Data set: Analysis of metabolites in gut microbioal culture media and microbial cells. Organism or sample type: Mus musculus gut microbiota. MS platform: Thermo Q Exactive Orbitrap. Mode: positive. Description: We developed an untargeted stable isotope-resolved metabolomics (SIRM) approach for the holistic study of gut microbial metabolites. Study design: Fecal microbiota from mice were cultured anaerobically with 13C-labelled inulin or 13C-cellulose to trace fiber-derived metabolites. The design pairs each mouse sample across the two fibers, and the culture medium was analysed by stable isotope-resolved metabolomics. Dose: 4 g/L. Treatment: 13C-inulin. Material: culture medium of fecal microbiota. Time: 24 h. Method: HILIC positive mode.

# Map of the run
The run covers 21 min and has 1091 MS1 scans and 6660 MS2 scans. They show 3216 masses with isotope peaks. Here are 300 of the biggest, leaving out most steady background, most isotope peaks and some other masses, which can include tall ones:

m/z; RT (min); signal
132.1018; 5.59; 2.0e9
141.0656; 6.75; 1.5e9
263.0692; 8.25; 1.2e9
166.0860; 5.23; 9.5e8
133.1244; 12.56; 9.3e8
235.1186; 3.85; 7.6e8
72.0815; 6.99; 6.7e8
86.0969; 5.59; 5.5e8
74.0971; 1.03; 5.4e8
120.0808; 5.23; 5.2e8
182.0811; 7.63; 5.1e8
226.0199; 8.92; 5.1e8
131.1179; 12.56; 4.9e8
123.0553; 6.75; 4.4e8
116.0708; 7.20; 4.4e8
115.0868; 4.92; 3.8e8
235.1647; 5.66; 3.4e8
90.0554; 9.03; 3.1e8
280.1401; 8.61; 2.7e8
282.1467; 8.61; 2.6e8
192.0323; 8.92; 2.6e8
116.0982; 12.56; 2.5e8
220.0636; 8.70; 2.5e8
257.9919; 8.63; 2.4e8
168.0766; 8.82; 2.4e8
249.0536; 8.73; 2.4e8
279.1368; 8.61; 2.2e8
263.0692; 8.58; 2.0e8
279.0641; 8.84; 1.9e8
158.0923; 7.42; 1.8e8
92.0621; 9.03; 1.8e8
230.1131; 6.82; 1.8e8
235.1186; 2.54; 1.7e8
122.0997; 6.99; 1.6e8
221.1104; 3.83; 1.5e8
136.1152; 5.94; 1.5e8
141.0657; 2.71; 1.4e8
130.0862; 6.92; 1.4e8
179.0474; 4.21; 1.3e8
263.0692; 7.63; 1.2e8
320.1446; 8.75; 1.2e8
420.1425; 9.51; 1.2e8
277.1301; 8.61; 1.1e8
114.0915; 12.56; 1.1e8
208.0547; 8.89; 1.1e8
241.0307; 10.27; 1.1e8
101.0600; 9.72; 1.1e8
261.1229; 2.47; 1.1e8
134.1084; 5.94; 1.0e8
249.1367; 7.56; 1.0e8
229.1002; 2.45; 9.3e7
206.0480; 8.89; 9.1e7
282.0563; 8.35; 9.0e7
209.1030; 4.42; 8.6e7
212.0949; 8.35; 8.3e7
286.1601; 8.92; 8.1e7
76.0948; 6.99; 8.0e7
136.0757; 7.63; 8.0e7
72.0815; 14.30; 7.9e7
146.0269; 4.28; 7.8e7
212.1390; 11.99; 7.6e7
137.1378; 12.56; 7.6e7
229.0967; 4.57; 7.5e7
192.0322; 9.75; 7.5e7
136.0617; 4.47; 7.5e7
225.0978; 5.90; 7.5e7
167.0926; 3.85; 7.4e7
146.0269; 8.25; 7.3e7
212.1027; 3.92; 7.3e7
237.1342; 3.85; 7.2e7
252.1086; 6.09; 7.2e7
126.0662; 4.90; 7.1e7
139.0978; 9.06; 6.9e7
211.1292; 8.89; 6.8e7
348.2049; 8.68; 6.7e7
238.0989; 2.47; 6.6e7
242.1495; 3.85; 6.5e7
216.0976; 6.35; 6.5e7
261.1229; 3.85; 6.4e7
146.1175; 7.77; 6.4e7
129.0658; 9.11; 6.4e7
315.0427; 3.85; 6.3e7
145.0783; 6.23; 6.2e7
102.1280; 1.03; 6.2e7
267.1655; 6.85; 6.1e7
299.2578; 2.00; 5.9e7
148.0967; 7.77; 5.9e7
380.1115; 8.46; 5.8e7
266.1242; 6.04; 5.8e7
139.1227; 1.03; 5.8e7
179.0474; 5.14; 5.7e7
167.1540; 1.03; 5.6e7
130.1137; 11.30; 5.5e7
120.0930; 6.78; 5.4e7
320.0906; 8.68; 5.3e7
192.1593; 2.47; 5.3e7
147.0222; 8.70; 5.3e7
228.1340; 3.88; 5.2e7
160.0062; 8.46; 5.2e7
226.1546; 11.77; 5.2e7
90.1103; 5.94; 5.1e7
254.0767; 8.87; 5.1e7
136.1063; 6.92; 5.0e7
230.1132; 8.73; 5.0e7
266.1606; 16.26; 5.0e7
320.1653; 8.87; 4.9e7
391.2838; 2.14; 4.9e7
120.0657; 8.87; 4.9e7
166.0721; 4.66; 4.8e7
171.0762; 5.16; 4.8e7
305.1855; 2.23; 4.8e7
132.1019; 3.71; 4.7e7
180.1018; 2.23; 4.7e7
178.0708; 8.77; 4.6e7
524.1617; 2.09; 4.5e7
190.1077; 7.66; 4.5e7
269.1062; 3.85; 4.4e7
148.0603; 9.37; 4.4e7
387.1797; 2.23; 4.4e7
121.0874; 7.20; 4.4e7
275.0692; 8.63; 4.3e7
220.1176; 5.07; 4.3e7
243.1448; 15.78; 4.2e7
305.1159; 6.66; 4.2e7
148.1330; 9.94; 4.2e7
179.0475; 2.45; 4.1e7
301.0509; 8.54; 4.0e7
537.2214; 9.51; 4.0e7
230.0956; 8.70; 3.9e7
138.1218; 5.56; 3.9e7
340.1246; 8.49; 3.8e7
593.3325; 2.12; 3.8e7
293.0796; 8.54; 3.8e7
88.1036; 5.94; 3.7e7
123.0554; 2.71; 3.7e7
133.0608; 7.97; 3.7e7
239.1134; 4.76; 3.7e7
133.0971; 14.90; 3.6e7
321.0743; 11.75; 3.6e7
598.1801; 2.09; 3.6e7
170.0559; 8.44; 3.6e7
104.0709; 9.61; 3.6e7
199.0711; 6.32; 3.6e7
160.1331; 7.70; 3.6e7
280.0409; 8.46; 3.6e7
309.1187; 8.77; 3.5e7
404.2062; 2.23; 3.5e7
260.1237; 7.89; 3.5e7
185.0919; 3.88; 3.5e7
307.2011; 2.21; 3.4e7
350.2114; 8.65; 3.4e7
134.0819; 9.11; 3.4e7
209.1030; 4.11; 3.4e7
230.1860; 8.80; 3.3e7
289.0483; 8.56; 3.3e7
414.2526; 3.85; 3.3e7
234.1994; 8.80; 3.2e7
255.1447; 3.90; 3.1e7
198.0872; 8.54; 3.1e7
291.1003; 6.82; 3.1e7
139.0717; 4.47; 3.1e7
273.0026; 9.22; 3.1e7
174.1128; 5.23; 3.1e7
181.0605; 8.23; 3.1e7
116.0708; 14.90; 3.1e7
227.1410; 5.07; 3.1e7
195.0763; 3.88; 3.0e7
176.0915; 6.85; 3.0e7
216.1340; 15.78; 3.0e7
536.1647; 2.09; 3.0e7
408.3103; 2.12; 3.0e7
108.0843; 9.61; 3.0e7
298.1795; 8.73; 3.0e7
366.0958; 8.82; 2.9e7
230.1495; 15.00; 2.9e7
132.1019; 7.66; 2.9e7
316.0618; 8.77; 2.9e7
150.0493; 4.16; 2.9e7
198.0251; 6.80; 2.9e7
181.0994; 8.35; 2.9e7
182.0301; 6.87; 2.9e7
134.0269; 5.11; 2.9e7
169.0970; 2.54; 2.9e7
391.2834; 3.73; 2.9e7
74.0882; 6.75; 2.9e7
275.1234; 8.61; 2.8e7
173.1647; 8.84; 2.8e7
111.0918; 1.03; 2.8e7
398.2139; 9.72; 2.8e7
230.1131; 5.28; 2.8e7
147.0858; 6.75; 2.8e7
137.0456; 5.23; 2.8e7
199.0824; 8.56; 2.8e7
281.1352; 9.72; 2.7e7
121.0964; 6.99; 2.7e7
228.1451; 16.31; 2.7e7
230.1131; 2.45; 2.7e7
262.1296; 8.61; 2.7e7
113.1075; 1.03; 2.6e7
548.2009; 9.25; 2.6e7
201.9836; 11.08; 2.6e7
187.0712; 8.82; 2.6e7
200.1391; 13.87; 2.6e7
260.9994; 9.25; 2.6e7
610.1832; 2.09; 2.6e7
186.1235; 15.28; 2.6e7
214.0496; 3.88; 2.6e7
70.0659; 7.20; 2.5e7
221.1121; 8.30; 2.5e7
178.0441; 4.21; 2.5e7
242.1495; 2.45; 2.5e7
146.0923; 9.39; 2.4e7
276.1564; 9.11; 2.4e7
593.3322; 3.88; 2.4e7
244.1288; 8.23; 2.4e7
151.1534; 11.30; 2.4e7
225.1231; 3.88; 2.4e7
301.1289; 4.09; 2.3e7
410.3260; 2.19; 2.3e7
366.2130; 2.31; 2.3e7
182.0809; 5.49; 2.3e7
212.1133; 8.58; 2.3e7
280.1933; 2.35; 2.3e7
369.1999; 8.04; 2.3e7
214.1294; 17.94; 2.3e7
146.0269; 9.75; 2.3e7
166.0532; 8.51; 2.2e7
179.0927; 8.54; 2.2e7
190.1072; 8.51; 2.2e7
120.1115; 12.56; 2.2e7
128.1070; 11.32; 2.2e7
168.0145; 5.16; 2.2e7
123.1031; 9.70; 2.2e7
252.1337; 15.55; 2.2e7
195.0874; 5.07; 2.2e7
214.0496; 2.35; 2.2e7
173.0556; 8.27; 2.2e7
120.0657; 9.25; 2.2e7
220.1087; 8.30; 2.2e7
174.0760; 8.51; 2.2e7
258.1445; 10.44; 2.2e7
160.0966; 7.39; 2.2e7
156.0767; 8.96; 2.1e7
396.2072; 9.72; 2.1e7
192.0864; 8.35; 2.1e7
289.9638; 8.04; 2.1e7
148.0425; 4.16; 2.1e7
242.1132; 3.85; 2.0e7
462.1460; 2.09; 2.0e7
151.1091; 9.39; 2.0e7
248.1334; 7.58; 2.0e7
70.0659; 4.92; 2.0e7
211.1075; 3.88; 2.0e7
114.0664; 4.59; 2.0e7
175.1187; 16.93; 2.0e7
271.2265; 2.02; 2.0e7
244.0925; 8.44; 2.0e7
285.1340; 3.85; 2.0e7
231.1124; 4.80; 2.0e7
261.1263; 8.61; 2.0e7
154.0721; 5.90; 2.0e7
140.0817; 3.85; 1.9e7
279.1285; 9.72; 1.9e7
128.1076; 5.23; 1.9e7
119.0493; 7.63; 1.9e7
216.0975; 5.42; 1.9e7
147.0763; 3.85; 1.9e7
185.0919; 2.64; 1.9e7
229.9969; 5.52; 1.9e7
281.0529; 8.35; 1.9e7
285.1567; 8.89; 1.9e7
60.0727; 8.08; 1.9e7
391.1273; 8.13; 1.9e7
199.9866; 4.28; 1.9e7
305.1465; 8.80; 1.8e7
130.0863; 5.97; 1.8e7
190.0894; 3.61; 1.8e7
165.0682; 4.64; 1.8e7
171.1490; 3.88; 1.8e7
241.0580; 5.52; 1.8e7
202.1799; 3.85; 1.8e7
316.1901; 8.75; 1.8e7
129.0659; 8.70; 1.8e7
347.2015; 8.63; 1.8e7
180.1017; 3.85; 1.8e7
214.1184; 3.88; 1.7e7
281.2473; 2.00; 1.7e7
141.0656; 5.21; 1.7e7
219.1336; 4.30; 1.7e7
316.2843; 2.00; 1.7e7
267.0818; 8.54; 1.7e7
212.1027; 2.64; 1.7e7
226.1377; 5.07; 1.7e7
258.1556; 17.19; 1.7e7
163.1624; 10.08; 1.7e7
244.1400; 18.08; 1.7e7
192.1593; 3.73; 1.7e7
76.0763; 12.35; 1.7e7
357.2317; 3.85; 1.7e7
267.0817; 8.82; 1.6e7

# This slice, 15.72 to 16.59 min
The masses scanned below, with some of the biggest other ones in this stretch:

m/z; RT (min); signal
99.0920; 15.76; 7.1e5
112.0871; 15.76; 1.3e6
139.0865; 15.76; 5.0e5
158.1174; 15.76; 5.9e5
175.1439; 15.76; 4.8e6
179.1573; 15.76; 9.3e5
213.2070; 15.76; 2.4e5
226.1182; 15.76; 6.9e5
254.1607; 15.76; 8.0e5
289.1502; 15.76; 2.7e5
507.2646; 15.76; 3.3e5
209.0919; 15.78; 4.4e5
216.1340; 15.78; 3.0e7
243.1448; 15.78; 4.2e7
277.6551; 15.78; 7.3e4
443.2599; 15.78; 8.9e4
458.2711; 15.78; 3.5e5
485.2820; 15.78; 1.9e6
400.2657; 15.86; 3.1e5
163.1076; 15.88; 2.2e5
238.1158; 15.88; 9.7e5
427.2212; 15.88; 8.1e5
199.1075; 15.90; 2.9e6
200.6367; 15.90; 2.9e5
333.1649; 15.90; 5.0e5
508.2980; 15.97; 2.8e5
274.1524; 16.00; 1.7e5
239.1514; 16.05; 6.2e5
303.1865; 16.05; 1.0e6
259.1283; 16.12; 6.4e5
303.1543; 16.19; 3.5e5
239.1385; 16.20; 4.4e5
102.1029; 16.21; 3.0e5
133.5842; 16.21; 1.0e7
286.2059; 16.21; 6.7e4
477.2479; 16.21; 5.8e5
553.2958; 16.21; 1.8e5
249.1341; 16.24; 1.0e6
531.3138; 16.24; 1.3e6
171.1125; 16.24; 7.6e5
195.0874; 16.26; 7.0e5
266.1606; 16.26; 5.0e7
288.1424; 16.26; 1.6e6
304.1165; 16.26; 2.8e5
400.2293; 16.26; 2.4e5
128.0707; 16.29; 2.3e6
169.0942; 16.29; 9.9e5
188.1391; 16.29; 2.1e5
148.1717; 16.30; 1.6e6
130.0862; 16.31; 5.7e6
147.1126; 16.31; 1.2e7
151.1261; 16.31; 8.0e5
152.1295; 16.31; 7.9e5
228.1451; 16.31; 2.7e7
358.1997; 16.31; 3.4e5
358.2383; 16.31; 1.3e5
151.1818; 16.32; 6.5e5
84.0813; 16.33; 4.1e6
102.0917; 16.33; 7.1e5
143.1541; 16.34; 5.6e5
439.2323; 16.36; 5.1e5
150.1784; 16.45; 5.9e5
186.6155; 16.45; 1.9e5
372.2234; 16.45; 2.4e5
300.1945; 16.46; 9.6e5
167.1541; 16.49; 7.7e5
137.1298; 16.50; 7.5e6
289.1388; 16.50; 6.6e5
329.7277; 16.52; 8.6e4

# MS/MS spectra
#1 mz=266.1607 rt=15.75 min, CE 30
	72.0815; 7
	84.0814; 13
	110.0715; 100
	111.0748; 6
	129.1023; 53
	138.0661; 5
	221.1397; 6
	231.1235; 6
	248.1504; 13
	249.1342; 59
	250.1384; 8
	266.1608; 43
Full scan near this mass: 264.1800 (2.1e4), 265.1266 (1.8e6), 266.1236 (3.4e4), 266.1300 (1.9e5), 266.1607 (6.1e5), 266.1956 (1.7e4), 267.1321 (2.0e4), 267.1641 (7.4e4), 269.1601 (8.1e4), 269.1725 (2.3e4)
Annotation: C12H20N5O2+; most likely C12H19N5O2 as [M+H]+. No structure assigned. Estimated probability 0.76.
Structure candidates for C12H19N5O2 [M+H]+, most likely first: NCCCCC1NC(=O)C(Cc2cnc[nH]2)NC1=O (in silico), p=0.15; none of these, p=0.85
Peaks: 72.0815: C4H10N+; 84.0814: C5H10N+; 110.0715: C5H8N3+; 129.1023: C6H13N2O+; 138.0661: C6H8N3O+; 231.1235: C12H15N4O+ loss of H2O + NH3; 248.1504: C12H18N5O+ loss of H2O; 249.1342: C12H17N4O2+ loss of NH3; 266.1608: C12H20N5O2+ (precursor)

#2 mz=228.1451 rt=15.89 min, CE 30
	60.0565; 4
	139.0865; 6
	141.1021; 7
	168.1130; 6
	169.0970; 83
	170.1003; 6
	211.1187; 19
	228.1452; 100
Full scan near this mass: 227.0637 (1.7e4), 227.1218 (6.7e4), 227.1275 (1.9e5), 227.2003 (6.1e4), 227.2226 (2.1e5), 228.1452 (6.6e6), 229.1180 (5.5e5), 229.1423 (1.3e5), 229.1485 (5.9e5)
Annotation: C9H18N5O2+; most likely C9H17N5O2 as [M+H]+. No structure assigned. Estimated probability 0.98.
Peaks: 139.0865: C7H11N2O+ loss of C2H7N3O; 141.1021: C7H13N2O+ loss of C2H5N3O; 168.1130: C8H14N3O+ loss of CH4N2O; 169.0970: C8H13N2O2+ loss of CH5N3; 211.1187: C9H15N4O2+ loss of NH3; 228.1452: C9H18N5O2+ (precursor)

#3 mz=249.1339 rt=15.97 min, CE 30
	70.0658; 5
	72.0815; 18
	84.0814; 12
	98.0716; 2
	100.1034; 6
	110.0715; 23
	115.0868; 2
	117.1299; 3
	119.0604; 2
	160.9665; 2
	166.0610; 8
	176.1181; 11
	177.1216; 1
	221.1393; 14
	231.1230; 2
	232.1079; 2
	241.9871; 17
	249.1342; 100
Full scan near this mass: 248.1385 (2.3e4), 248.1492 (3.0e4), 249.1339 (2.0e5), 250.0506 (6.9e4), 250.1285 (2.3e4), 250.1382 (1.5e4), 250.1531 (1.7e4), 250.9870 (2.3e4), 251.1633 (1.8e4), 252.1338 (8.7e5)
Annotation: This mass peaks at the same time as that of scan 1, and together they fit one molecule, C12H19N5O2, as [M+H]+ there and [M+H-NH3]+ here. That would make the ion C12H17N4O2+.
Structure candidates for C12H16N4O2 [M+H]+, most likely first: Histidylproline diketopiperazine, O=C1NC(Cc2cnc[nH]2)C(=O)N2CCCCC12, p=0.47; none of these, p=0.53
Peaks: 70.0658: C4H8N+; 72.0815: C4H10N+; 84.0814: C5H10N+; 98.0716: C4H8N3+; 110.0715: C5H8N3+; 115.0868: C5H11N2O+; 119.0604: C7H7N2+; 166.0610: C7H8N3O2+ loss of C5H9N; 176.1181: C10H14N3+ loss of C2H3NO2; 232.1079: C12H14N3O2+ loss of NH3; 249.1342: C12H17N4O2+ (precursor)

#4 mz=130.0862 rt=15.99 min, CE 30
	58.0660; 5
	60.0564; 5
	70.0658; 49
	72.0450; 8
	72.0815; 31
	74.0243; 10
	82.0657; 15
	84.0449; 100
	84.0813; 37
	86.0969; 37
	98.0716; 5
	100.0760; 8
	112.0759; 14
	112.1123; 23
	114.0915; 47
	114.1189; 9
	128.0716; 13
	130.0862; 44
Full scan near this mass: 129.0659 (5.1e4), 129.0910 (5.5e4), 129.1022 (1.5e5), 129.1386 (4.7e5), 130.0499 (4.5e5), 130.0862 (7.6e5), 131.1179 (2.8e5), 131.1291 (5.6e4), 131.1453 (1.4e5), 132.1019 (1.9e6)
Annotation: Composition C6H12NO2+; not identified further. Estimated probability 0.99.
Peaks: 58.0660: C3H8N+ loss of C3H4O2; 70.0658: C4H8N+ loss of C2H4O2; 72.0450: C3H6NO+ loss of C3H6O; 72.0815: C4H10N+ loss of C2H2O2; 74.0243: C2H4NO2+ loss of C4H8; 82.0657: C5H8N+ loss of CH4O2; 84.0449: C4H6NO+ loss of C2H6O; 84.0813: C5H10N+ loss of CH2O2; 86.0969: C5H12N+ loss of CO2; 100.0760: C5H10NO+ loss of CH2O; 112.0759: C6H10NO+ loss of H2O; 130.0862: C6H12NO2+ (precursor)

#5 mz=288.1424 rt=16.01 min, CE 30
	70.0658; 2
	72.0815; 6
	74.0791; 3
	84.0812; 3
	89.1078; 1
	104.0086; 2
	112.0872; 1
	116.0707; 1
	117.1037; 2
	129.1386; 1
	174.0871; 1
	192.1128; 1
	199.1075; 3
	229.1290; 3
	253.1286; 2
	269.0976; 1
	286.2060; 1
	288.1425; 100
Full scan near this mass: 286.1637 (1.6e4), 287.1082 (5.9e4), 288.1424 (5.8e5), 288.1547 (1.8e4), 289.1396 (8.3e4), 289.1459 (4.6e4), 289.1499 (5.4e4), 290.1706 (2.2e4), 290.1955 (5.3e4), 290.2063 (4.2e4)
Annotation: This mass peaks at the same time as that of scan 1, and the two masses fit one molecule, C12H19N5O2, as [M+H]+ there and [M+Na]+ here. So this ion is probably C12H19N5NaO2+.
Peaks: 70.0658: C4H8N+; 72.0815: C4H10N+; 84.0812: C5H10N+; 89.1078: C4H13N2+; 112.0872: C5H10N3+; 116.0707: C5H10NO2+; 129.1386: C7H17N2+; 174.0871: C7H11N4Na+•; 192.1128: C10H14N3O+ loss of C2H5N2NaO; 288.1425: C12H19N5NaO2+ (precursor)

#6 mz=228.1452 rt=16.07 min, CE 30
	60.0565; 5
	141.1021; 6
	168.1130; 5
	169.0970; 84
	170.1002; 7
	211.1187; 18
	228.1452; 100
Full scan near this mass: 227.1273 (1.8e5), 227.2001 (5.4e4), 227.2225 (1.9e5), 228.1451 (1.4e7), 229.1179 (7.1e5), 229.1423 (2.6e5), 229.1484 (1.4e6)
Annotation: C9H18N5O2+; most likely C9H17N5O2 as [M+H]+. No structure assigned. Estimated probability 0.99. Class: Carboxylic acids and derivatives.
Structure candidates for C9H17N5O2 [M+H]+, most likely first: CC1NC(=O)C(CCCNC(=N)N)NC1=O (in silico), p=0.15; CCN1C(=O)NC(=O)C1CCCN=C(N)N, p=0.03; none of these, p=0.82
Peaks: 141.1021: C7H13N2O+ loss of C2H5N3O; 168.1130: C8H14N3O+ loss of CH4N2O; 169.0970: C8H13N2O2+ loss of CH5N3; 211.1187: C9H15N4O2+ loss of NH3; 228.1452: C9H18N5O2+ (precursor)

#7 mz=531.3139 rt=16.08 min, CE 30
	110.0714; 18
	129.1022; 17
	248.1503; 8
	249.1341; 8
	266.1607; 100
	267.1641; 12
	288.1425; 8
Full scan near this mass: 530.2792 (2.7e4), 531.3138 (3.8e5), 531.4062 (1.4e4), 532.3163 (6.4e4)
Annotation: This mass peaks at the same time as that of scan 1, and the two masses fit one molecule, C12H19N5O2, as [M+H]+ there and [2M+H]+ here. So this ion is probably C24H39N10O4+.
Peaks: 110.0714: C5H8N3+; 129.1022: C6H13N2O+; 248.1503: C12H18N5O+; 249.1341: C12H17N4O2+; 266.1607: C12H20N5O2+; 288.1425: C9H18N7O4+

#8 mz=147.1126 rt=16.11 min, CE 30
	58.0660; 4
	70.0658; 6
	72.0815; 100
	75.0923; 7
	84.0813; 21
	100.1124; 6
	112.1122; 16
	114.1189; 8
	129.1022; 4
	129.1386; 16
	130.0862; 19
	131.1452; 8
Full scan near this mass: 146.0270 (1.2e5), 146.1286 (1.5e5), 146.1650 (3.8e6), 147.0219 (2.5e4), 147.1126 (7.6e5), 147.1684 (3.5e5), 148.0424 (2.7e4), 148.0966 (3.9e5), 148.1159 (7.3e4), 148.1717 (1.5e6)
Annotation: Composition C6H15N2O2+; not identified further. Estimated probability 1.00.
Peaks: 58.0660: C3H8N+ loss of C3H7NO2; 70.0658: C4H8N+ loss of C2H7NO2; 72.0815: C4H10N+ loss of C2H5NO2; 75.0923: C3H11N2+ loss of C3H4O2; 84.0813: C5H10N+ loss of CH5NO2; 129.1022: C6H13N2O+ loss of H2O; 130.0862: C6H12NO2+ loss of NH3

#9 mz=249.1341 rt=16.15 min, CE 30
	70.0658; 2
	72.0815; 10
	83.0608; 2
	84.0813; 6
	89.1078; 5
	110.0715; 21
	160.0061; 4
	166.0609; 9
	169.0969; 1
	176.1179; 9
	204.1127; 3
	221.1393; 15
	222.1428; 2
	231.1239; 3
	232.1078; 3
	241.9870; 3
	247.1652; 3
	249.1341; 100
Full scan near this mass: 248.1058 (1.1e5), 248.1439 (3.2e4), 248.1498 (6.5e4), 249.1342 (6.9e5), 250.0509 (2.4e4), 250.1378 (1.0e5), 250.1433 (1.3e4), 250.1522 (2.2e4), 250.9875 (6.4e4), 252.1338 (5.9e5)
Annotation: This mass peaks at the same time as that of scan 1, and the two masses fit one molecule, C12H19N5O2, as [M+H]+ there and [M+H-NH3]+ here. That would make the ion C12H17N4O2+.
Peaks: 70.0658: C4H8N+; 72.0815: C4H10N+; 83.0608: C4H7N2+; 84.0813: C5H10N+; 89.1078: C4H13N2+; 110.0715: C5H8N3+; 166.0609: C7H8N3O2+ loss of C5H9N; 169.0969: C8H13N2O2+ loss of C4H4N2; 176.1179: C10H14N3+ loss of C2H3NO2; 204.1127: C11H14N3O+ loss of CH3NO; 231.1239: C12H15N4O+ loss of H2O; 232.1078: C12H14N3O2+ loss of NH3; 249.1341: C12H17N4O2+ (precursor)

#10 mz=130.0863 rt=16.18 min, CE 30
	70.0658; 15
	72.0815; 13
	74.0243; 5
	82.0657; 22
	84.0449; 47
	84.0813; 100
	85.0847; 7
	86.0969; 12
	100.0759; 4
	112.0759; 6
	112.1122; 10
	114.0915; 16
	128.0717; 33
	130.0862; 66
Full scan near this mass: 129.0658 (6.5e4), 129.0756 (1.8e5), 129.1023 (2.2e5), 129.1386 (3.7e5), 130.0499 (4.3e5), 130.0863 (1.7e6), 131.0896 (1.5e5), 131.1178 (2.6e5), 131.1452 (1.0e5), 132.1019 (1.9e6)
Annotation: C6H12NO2+; most likely C6H11NO2 as [M+H]+. No structure assigned. Estimated probability 0.97.
Peaks: 70.0658: C4H8N+ loss of C2H4O2; 72.0815: C4H10N+ loss of C2H2O2; 74.0243: C2H4NO2+ loss of C4H8; 82.0657: C5H8N+ loss of CH4O2; 84.0449: C4H6NO+ loss of C2H6O; 84.0813: C5H10N+ loss of CH2O2; 86.0969: C5H12N+ loss of CO2; 100.0759: C5H10NO+ loss of CH2O; 112.0759: C6H10NO+ loss of H2O; 130.0862: C6H12NO2+ (precursor)

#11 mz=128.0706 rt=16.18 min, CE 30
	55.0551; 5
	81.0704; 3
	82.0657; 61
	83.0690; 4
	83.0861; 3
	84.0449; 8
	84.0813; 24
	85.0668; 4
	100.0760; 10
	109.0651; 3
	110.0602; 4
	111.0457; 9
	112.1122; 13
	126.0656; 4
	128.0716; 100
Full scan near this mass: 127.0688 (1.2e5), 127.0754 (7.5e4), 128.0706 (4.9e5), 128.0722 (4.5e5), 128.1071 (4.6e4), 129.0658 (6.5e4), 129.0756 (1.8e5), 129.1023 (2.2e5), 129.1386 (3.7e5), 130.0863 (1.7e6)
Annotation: Neutral losses: CO2 to 84.0813, CH2O2 to 82.0657. Small ions: 110.0602 C6H8NO+, 100.0760 C5H10NO+, 84.0813 C5H10N+, 84.0449 C4H6NO+, 82.0657 C5H8N+. Often a marker: 84.0813 (lysine or pipecolate immonium); isomers are possible. The spectrum may be mixed.

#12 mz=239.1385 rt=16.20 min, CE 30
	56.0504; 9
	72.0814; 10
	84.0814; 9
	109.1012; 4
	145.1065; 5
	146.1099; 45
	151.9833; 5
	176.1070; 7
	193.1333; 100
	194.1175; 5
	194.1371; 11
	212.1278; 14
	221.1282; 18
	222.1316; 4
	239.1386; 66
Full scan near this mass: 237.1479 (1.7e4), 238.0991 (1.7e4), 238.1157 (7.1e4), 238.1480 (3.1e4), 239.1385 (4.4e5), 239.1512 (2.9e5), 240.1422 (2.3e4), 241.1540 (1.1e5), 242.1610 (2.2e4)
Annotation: Composition C12H19N2O3+; not identified further. Estimated probability 0.98.
Peaks: 56.0504: C3H6N+; 72.0814: C4H10N+; 84.0814: C5H10N+; 109.1012: C8H13+; 146.1099: C11H14+•; 176.1070: C11H14NO+ loss of CH5NO2; 193.1333: C11H17N2O+ loss of CH2O2; 194.1175: C11H16NO2+ loss of CH3NO; 212.1278: C11H18NO3+ loss of HCN; 221.1282: C12H17N2O2+ loss of H2O; 239.1386: C12H19N2O3+ (precursor)

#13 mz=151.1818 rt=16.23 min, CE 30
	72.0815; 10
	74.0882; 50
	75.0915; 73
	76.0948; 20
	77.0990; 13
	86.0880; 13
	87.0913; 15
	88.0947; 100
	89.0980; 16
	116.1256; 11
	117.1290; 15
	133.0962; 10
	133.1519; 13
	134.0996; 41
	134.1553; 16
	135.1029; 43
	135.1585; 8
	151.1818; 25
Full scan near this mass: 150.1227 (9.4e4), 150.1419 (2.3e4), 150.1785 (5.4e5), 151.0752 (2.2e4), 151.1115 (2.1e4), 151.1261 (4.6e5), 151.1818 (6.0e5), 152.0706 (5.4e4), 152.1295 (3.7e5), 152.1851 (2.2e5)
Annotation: Neutral losses: NH3 to 134.1553.

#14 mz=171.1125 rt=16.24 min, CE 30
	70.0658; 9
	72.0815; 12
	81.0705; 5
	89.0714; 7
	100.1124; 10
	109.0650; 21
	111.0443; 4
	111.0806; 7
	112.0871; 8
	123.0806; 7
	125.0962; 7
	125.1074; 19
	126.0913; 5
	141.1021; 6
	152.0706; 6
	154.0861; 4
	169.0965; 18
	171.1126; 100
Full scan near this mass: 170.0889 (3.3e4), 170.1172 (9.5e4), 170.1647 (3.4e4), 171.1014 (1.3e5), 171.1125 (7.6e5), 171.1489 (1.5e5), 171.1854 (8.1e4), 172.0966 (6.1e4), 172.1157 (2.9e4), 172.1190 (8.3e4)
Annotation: C8H15N2O2+; most likely C8H14N2O2 as [M+H]+. No structure assigned. Estimated probability 0.84.
Structure candidates for C8H14N2O2 [M+H]+, most likely first: 2-methyl-5-propan-2-yl-2,5-dihydropyrazine-3,6-diol, CC1N=C(O)C(C(C)C)N=C1O, p=0.16; 1,5-diazecane-2,6-dione, O=C1CCCCNC(=O)CCN1, p=0.03; none of these, p=0.81
Peaks: 70.0658: C4H8N+; 72.0815: C4H10N+ loss of C4H5NO2; 81.0705: C6H9+ loss of C2H6N2O2; 89.0714: C3H9N2O+ loss of C5H6O; 100.1124: C6H14N+ loss of C2HNO2; 109.0650: C7H9O+ loss of CH6N2O; 111.0443: C6H7O2+ loss of C2H8N2; 111.0806: C7H11O+ loss of CH4N2O; 125.1074: C7H13N2+ loss of CH2O2; 126.0913: C7H12NO+ loss of CH3NO; 141.1021: C7H13N2O+ loss of CH2O; 154.0861: C8H12NO2+ loss of NH3; 171.1126: C8H15N2O2+ (precursor)

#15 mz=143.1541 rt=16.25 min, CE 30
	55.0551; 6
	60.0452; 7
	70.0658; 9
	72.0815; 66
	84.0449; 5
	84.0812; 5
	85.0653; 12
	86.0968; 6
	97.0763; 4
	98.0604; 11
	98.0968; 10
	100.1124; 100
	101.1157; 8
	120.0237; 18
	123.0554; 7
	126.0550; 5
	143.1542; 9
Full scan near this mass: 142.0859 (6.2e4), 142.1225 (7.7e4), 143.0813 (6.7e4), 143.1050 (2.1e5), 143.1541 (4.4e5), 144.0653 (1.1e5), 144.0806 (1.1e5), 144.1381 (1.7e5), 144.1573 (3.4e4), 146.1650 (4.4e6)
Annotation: Composition C8H19N2+; not identified further. Estimated probability 0.99.
Peaks: 55.0551: C4H7+ loss of C4H12N2; 70.0658: C4H8N+ loss of C4H11N; 72.0815: C4H10N+ loss of C4H9N; 84.0812: C5H10N+ loss of C3H9N; 86.0968: C5H12N+ loss of C3H7N; 98.0968: C6H12N+ loss of C2H7N; 100.1124: C6H14N+ loss of C2H5N; 143.1542: C8H19N2+ (precursor)

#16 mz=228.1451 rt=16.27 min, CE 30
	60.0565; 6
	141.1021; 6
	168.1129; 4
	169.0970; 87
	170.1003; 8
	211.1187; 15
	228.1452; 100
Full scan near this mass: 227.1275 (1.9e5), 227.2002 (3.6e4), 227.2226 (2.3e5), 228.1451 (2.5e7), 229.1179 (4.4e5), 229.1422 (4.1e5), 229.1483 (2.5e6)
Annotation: C9H18N5O2+; most likely C9H17N5O2 as [M+H]+. No structure assigned. Estimated probability 0.99.
Structure candidates for C9H17N5O2 [M+H]+, most likely first: CC1NC(=O)C(CCCNC(=N)N)NC1=O (in silico), p=0.15; CCN1C(=O)NC(=O)C1CCCN=C(N)N, p=0.03; none of these, p=0.82
Peaks: 141.1021: C7H13N2O+ loss of C2H5N3O; 168.1129: C8H14N3O+ loss of CH4N2O; 169.0970: C8H13N2O2+ loss of CH5N3; 211.1187: C9H15N4O2+ loss of NH3; 228.1452: C9H18N5O2+ (precursor)

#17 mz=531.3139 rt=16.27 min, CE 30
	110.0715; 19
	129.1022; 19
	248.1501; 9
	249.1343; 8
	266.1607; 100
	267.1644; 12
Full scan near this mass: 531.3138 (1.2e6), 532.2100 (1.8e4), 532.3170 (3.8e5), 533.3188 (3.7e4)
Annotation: This mass peaks at the same time as that of scan 1, and together they fit one molecule, C12H19N5O2, as [M+H]+ there and [2M+H]+ here. The ion is then C24H39N10O4+.
Peaks: 110.0715: C5H8N3+; 129.1022: C6H13N2O+; 248.1501: C12H18N5O+; 249.1343: C12H17N4O2+; 266.1607: C12H20N5O2+

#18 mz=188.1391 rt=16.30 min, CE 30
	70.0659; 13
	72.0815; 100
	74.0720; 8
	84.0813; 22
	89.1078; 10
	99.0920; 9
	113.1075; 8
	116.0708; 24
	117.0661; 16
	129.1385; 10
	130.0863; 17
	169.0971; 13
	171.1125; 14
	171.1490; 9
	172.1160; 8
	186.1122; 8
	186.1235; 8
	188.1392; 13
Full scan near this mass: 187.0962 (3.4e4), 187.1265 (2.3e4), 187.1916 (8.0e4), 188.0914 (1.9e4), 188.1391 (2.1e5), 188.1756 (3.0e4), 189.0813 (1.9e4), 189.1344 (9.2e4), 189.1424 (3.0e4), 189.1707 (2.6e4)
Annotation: C8H18N3O2+; most likely C8H17N3O2 as [M+H]+. No structure assigned. Estimated probability 0.84.
Structure candidates for C8H17N3O2 [M+H]+, most likely first: CC(=O)NCC(=O)NCCCCN (in silico), p=0.19; none of these, p=0.81
Peaks: 70.0659: C4H8N+; 72.0815: C4H10N+; 84.0813: C5H10N+; 89.1078: C4H13N2+ loss of C4H5NO2; 99.0920: C5H11N2+ loss of C3H7NO2; 113.1075: C6H13N2+ loss of C2H5NO2; 116.0708: C5H10NO2+ loss of C3H8N2; 117.0661: C4H9N2O2+ loss of C4H9N; 129.1385: C7H17N2+ loss of CHNO2; 130.0863: C6H12NO2+ loss of C2H6N2; 171.1125: C8H15N2O2+ loss of NH3; 188.1392: C8H18N3O2+ (precursor)

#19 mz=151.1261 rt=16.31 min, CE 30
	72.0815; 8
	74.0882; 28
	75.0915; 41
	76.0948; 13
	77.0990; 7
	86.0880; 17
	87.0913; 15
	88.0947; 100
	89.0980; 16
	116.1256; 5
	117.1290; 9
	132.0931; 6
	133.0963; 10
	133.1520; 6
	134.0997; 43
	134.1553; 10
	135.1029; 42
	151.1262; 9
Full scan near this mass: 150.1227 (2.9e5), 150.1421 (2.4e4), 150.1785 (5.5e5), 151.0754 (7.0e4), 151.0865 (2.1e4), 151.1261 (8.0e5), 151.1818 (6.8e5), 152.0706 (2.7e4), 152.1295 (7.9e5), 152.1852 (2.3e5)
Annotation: Neutral losses: NH3 to 134.0997. Small ions: 75.0915 C3H11N2+.

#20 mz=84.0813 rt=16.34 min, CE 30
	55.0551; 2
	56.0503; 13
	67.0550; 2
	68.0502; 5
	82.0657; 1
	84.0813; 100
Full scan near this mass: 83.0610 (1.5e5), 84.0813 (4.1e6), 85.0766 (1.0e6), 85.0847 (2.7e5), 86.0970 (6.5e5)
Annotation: This mass peaks at the same time as that of scan 1, which has this ion among its fragments, so it may be a piece broken off in the ion source. From this scan alone: C5H10N+; most likely C5H9N as [M+H]+. No structure assigned. Estimated probability 0.80.
Structure candidates for C5H9N [M+H]+, most likely first: Pentanenitrile, CCCCC#N, p=0.11; 1-Piperideine, C1=NCCCC1, p=0.10; 2-methyl-1-azabicyclo[1.1.1]pentane, CC1C2CN1C2, p=0.09; 1,2,3,6-Tetrahydropyridine, C1=CCNCC1, p=0.08; 2-ethylcyclopropen-1-amine, CCC1=C(N)C1, p=0.04; none of these, p=0.58
Peaks: 55.0551: C4H7+ loss of CH3N; 56.0503: C3H6N+ loss of C2H4; 67.0550: C5H7+ loss of NH3; 68.0502: C4H6N+ loss of CH4; 84.0813: C5H10N+ (precursor)

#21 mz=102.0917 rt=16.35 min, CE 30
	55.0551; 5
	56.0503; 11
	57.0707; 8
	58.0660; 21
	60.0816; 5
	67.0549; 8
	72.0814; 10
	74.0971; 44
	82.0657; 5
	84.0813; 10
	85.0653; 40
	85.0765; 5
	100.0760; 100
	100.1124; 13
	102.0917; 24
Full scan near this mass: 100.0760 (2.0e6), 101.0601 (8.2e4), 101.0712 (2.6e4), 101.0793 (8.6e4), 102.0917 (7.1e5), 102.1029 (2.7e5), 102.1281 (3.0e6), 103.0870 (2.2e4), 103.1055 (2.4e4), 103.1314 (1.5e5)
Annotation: Composition C5H12NO+; not identified further. Estimated probability 1.00. The spectrum may be mixed.
Peaks: 55.0551: C4H7+ loss of CH5NO; 56.0503: C3H6N+ loss of C2H6O; 57.0707: C4H9+ loss of CH3NO; 58.0660: C3H8N+ loss of C2H4O; 60.0816: C3H10N+ loss of C2H2O; 67.0549: C5H7+ loss of H2O + NH3; 72.0814: C4H10N+ loss of CH2O; 74.0971: C4H12N+ loss of CO; 84.0813: C5H10N+ loss of H2O; 85.0653: C5H9O+ loss of NH3; 102.0917: C5H12NO+ (precursor)

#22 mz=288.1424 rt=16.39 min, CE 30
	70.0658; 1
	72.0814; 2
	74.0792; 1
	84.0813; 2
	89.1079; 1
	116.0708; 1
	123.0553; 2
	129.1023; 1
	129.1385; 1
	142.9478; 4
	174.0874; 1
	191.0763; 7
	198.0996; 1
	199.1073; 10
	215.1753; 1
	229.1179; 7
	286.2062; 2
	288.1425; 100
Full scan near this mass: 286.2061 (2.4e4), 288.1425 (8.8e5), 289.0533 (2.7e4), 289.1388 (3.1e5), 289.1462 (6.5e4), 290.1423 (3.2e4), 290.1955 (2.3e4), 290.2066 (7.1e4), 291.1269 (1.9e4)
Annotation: This mass peaks at the same time as that of scan 1, and the two masses fit one molecule, C12H19N5O2, as [M+H]+ there and [M+Na]+ here. That would make the ion C12H19N5NaO2+.
Peaks: 70.0658: C4H8N+; 72.0814: C4H10N+; 84.0813: C5H10N+; 89.1079: C4H13N2+; 116.0708: C5H10NO2+; 123.0553: C6H7N2O+; 129.1023: C6H13N2O+; 129.1385: C7H17N2+; 229.1179: C11H16N3NaO+•; 288.1425: C12H19N5NaO2+ (precursor)

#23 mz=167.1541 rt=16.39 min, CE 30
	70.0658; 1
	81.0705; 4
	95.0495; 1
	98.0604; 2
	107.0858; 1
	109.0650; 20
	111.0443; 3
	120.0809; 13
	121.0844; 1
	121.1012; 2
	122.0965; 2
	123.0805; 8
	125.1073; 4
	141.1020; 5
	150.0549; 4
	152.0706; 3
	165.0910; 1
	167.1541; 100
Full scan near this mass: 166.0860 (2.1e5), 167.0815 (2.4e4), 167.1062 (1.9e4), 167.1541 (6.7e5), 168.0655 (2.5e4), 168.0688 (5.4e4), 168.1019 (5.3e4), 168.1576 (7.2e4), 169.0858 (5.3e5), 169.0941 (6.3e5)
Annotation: Composition C10H19N2+; not identified further. Another ion of the same compound would help confirm this.

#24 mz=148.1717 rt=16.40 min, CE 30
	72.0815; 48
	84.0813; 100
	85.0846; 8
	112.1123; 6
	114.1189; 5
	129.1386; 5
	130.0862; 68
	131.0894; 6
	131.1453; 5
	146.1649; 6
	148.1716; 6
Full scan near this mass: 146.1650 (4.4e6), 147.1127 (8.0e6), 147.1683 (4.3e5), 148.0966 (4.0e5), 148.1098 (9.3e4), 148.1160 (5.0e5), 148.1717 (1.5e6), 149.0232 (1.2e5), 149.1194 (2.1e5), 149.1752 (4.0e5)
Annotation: Composition C7H20N3+; not identified further. What was isolated is the M+2 isotope of that ion.

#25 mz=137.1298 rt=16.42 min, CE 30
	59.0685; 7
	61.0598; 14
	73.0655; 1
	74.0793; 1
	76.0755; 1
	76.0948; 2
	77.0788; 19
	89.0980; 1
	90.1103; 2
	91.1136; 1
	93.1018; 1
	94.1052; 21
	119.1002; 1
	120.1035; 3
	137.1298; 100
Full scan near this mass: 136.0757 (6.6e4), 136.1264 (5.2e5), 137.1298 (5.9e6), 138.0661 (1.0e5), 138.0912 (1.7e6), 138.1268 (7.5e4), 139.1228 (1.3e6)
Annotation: Neutral losses: NH3 to 120.1035.

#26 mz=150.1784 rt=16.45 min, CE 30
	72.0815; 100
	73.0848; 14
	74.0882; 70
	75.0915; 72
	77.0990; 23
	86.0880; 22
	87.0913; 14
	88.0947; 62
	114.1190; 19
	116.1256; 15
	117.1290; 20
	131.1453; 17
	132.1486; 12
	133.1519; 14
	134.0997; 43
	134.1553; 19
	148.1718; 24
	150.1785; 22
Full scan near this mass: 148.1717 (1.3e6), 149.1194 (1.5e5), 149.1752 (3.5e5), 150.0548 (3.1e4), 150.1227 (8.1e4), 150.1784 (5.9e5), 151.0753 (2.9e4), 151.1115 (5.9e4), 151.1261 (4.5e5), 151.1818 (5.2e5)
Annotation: Neutral losses: NH3 to 133.1519.

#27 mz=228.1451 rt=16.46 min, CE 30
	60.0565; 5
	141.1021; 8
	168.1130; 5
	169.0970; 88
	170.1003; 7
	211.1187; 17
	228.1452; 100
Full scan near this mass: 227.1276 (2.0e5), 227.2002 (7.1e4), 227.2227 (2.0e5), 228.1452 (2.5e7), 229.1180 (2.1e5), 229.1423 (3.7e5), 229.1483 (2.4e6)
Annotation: C9H18N5O2+; most likely C9H17N5O2 as [M+H]+. No structure assigned. Estimated probability 0.99. Class: Carboxylic acids and derivatives.
Structure candidates for C9H17N5O2 [M+H]+, most likely first: CC1NC(=O)C(CCCNC(=N)N)NC1=O (in silico), p=0.15; CCN1C(=O)NC(=O)C1CCCN=C(N)N, p=0.03; none of these, p=0.82
Peaks: 141.1021: C7H13N2O+ loss of C2H5N3O; 168.1130: C8H14N3O+ loss of CH4N2O; 169.0970: C8H13N2O2+ loss of CH5N3; 211.1187: C9H15N4O2+ loss of NH3; 228.1452: C9H18N5O2+ (precursor)

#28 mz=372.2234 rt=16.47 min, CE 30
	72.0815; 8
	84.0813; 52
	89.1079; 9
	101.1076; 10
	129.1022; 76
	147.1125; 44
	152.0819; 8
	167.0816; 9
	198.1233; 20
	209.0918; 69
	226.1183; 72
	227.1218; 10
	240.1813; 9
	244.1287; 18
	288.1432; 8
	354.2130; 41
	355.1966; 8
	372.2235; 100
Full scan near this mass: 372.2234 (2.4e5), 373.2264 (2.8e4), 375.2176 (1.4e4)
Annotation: Composition C16H30N5O5+; not identified further. Estimated probability 0.99.
Peaks: 72.0815: C4H10N+; 84.0813: C5H10N+; 89.1079: C4H13N2+; 101.1076: C5H13N2+; 129.1022: C6H13N2O+; 147.1125: C6H15N2O2+; 152.0819: C7H10N3O+; 167.0816: C8H11N2O2+; 198.1233: C9H16N3O2+; 209.0918: C10H13N2O3+; 226.1183: C10H16N3O3+; 240.1813: C11H22N5O+; 244.1287: C10H18N3O4+; 288.1432: C11H20N4O5+•; 354.2130: C16H28N5O4+ loss of H2O; 372.2235: C16H30N5O5+ (precursor)

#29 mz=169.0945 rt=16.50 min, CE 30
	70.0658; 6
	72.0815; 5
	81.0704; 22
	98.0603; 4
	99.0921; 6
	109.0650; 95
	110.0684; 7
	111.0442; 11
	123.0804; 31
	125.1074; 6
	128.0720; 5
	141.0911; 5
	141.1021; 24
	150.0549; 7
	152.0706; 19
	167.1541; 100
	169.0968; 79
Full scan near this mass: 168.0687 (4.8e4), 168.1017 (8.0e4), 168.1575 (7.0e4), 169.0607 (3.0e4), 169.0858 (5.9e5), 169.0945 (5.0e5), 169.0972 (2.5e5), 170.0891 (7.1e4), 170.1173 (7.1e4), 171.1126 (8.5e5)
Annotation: Small ions: 99.0921 C5H11N2+, 70.0658 C4H8N+. The spectrum may be mixed.

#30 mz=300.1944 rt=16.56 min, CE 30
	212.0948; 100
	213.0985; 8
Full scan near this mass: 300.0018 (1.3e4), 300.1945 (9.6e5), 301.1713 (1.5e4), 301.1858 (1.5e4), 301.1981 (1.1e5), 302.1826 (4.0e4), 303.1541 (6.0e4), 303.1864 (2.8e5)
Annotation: Unassigned.

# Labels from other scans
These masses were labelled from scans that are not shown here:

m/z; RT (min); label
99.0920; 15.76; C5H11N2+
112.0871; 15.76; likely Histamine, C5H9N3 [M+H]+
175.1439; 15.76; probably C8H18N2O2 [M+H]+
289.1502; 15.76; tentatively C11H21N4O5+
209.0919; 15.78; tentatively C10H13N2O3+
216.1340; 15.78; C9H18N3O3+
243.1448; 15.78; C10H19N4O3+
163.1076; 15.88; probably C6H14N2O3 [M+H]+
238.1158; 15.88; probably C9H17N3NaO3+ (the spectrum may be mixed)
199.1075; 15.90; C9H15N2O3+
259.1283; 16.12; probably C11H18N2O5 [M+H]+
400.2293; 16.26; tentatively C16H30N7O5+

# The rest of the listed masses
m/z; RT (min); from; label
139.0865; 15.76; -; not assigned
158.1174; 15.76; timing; probably [M+H-NH3]+ of the molecule that gives 175.1439 (C8H18N2O2)
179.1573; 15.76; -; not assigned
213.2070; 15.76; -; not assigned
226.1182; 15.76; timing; probably [M+H-NH3]+ of the molecule that gives 243.1448 (C10H18N4O3)
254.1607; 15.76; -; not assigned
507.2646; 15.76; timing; probably [2M+Na]+ of the molecule that gives 243.1448 (C10H18N4O3)
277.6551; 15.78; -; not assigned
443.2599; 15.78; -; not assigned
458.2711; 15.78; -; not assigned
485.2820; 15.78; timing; probably [2M+H]+ of the molecule that gives 243.1448 (C10H18N4O3)
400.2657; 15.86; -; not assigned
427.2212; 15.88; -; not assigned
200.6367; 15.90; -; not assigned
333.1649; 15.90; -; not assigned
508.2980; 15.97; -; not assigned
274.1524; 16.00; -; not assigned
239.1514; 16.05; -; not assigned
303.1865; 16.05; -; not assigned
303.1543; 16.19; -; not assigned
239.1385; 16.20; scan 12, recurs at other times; C12H19N2O3+ (perhaps background, or a peak's tail)
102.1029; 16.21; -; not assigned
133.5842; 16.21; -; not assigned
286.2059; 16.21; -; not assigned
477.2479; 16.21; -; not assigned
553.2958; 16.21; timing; probably [2M+Na]+ of the molecule that gives 266.1606 (C12H19N5O2)
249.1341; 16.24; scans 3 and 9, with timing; probably [M+H-NH3]+ of the molecule that gives 266.1606 (C12H19N5O2)
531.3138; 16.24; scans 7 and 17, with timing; probably [2M+H]+ of the molecule that gives 266.1606 (C12H19N5O2)
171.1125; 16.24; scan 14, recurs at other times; probably C8H14N2O2 [M+H]+ (perhaps background, or a peak's tail)
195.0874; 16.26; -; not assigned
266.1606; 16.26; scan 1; probably C12H19N5O2 [M+H]+
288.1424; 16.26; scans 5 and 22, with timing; probably [M+Na]+ of the molecule that gives 266.1606 (C12H19N5O2)
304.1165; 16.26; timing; probably [M+K]+ of the molecule that gives 266.1606 (C12H19N5O2)
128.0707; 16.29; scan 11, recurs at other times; not assigned (perhaps background, or a peak's tail)
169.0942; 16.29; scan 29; not assigned
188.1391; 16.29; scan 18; probably C8H17N3O2 [M+H]+
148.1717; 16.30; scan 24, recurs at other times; perhaps an isotope peak of C7H20N3+ (perhaps background, or a peak's tail)
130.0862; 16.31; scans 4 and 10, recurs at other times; probably C6H11NO2 [M+H]+ (perhaps background, or a peak's tail)
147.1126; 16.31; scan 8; C6H15N2O2+
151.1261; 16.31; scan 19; not assigned
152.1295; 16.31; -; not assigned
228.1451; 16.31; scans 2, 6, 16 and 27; probably C9H17N5O2 [M+H]+
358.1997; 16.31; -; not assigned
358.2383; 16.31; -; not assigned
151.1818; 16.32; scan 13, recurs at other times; not assigned (perhaps background, or a peak's tail)
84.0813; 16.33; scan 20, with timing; C5H10N+, probably an in-source fragment of the molecule that gives 266.1606 (C12H19N5O2)
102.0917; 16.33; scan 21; C5H12NO+ (the spectrum may be mixed)
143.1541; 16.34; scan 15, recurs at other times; C8H19N2+ (perhaps background, or a peak's tail)
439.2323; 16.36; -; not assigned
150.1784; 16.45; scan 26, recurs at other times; not assigned (perhaps background, or a peak's tail)
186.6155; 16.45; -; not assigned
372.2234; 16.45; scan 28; C16H30N5O5+
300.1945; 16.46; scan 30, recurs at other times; not assigned (perhaps background, or a peak's tail)
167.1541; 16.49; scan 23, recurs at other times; probably C10H19N2+ (perhaps background, or a peak's tail)
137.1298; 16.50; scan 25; not assigned
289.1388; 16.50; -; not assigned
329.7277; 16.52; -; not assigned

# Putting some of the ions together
- At 15.76 min, 2 masses probably come from one molecule, C8H18N2O2: 175.1439 [M+H]+ and 158.1174 [M+H-NH3]+.
- At 15.78 min, 4 masses probably come from one molecule, C10H18N4O3: 243.1448 [M+H]+, 485.2820 [2M+H]+, 507.2646 [2M+Na]+ and 226.1182 [M+H-NH3]+.
- At 16.26 min, 7 masses probably come from one molecule, C12H19N5O2: 266.1606 [M+H]+, 288.1424 [M+Na]+, 304.1165 [M+K]+, 531.3138 [2M+H]+, 553.2958 [2M+Na]+, 249.1341 [M+H-NH3]+ and 84.0813 fragment.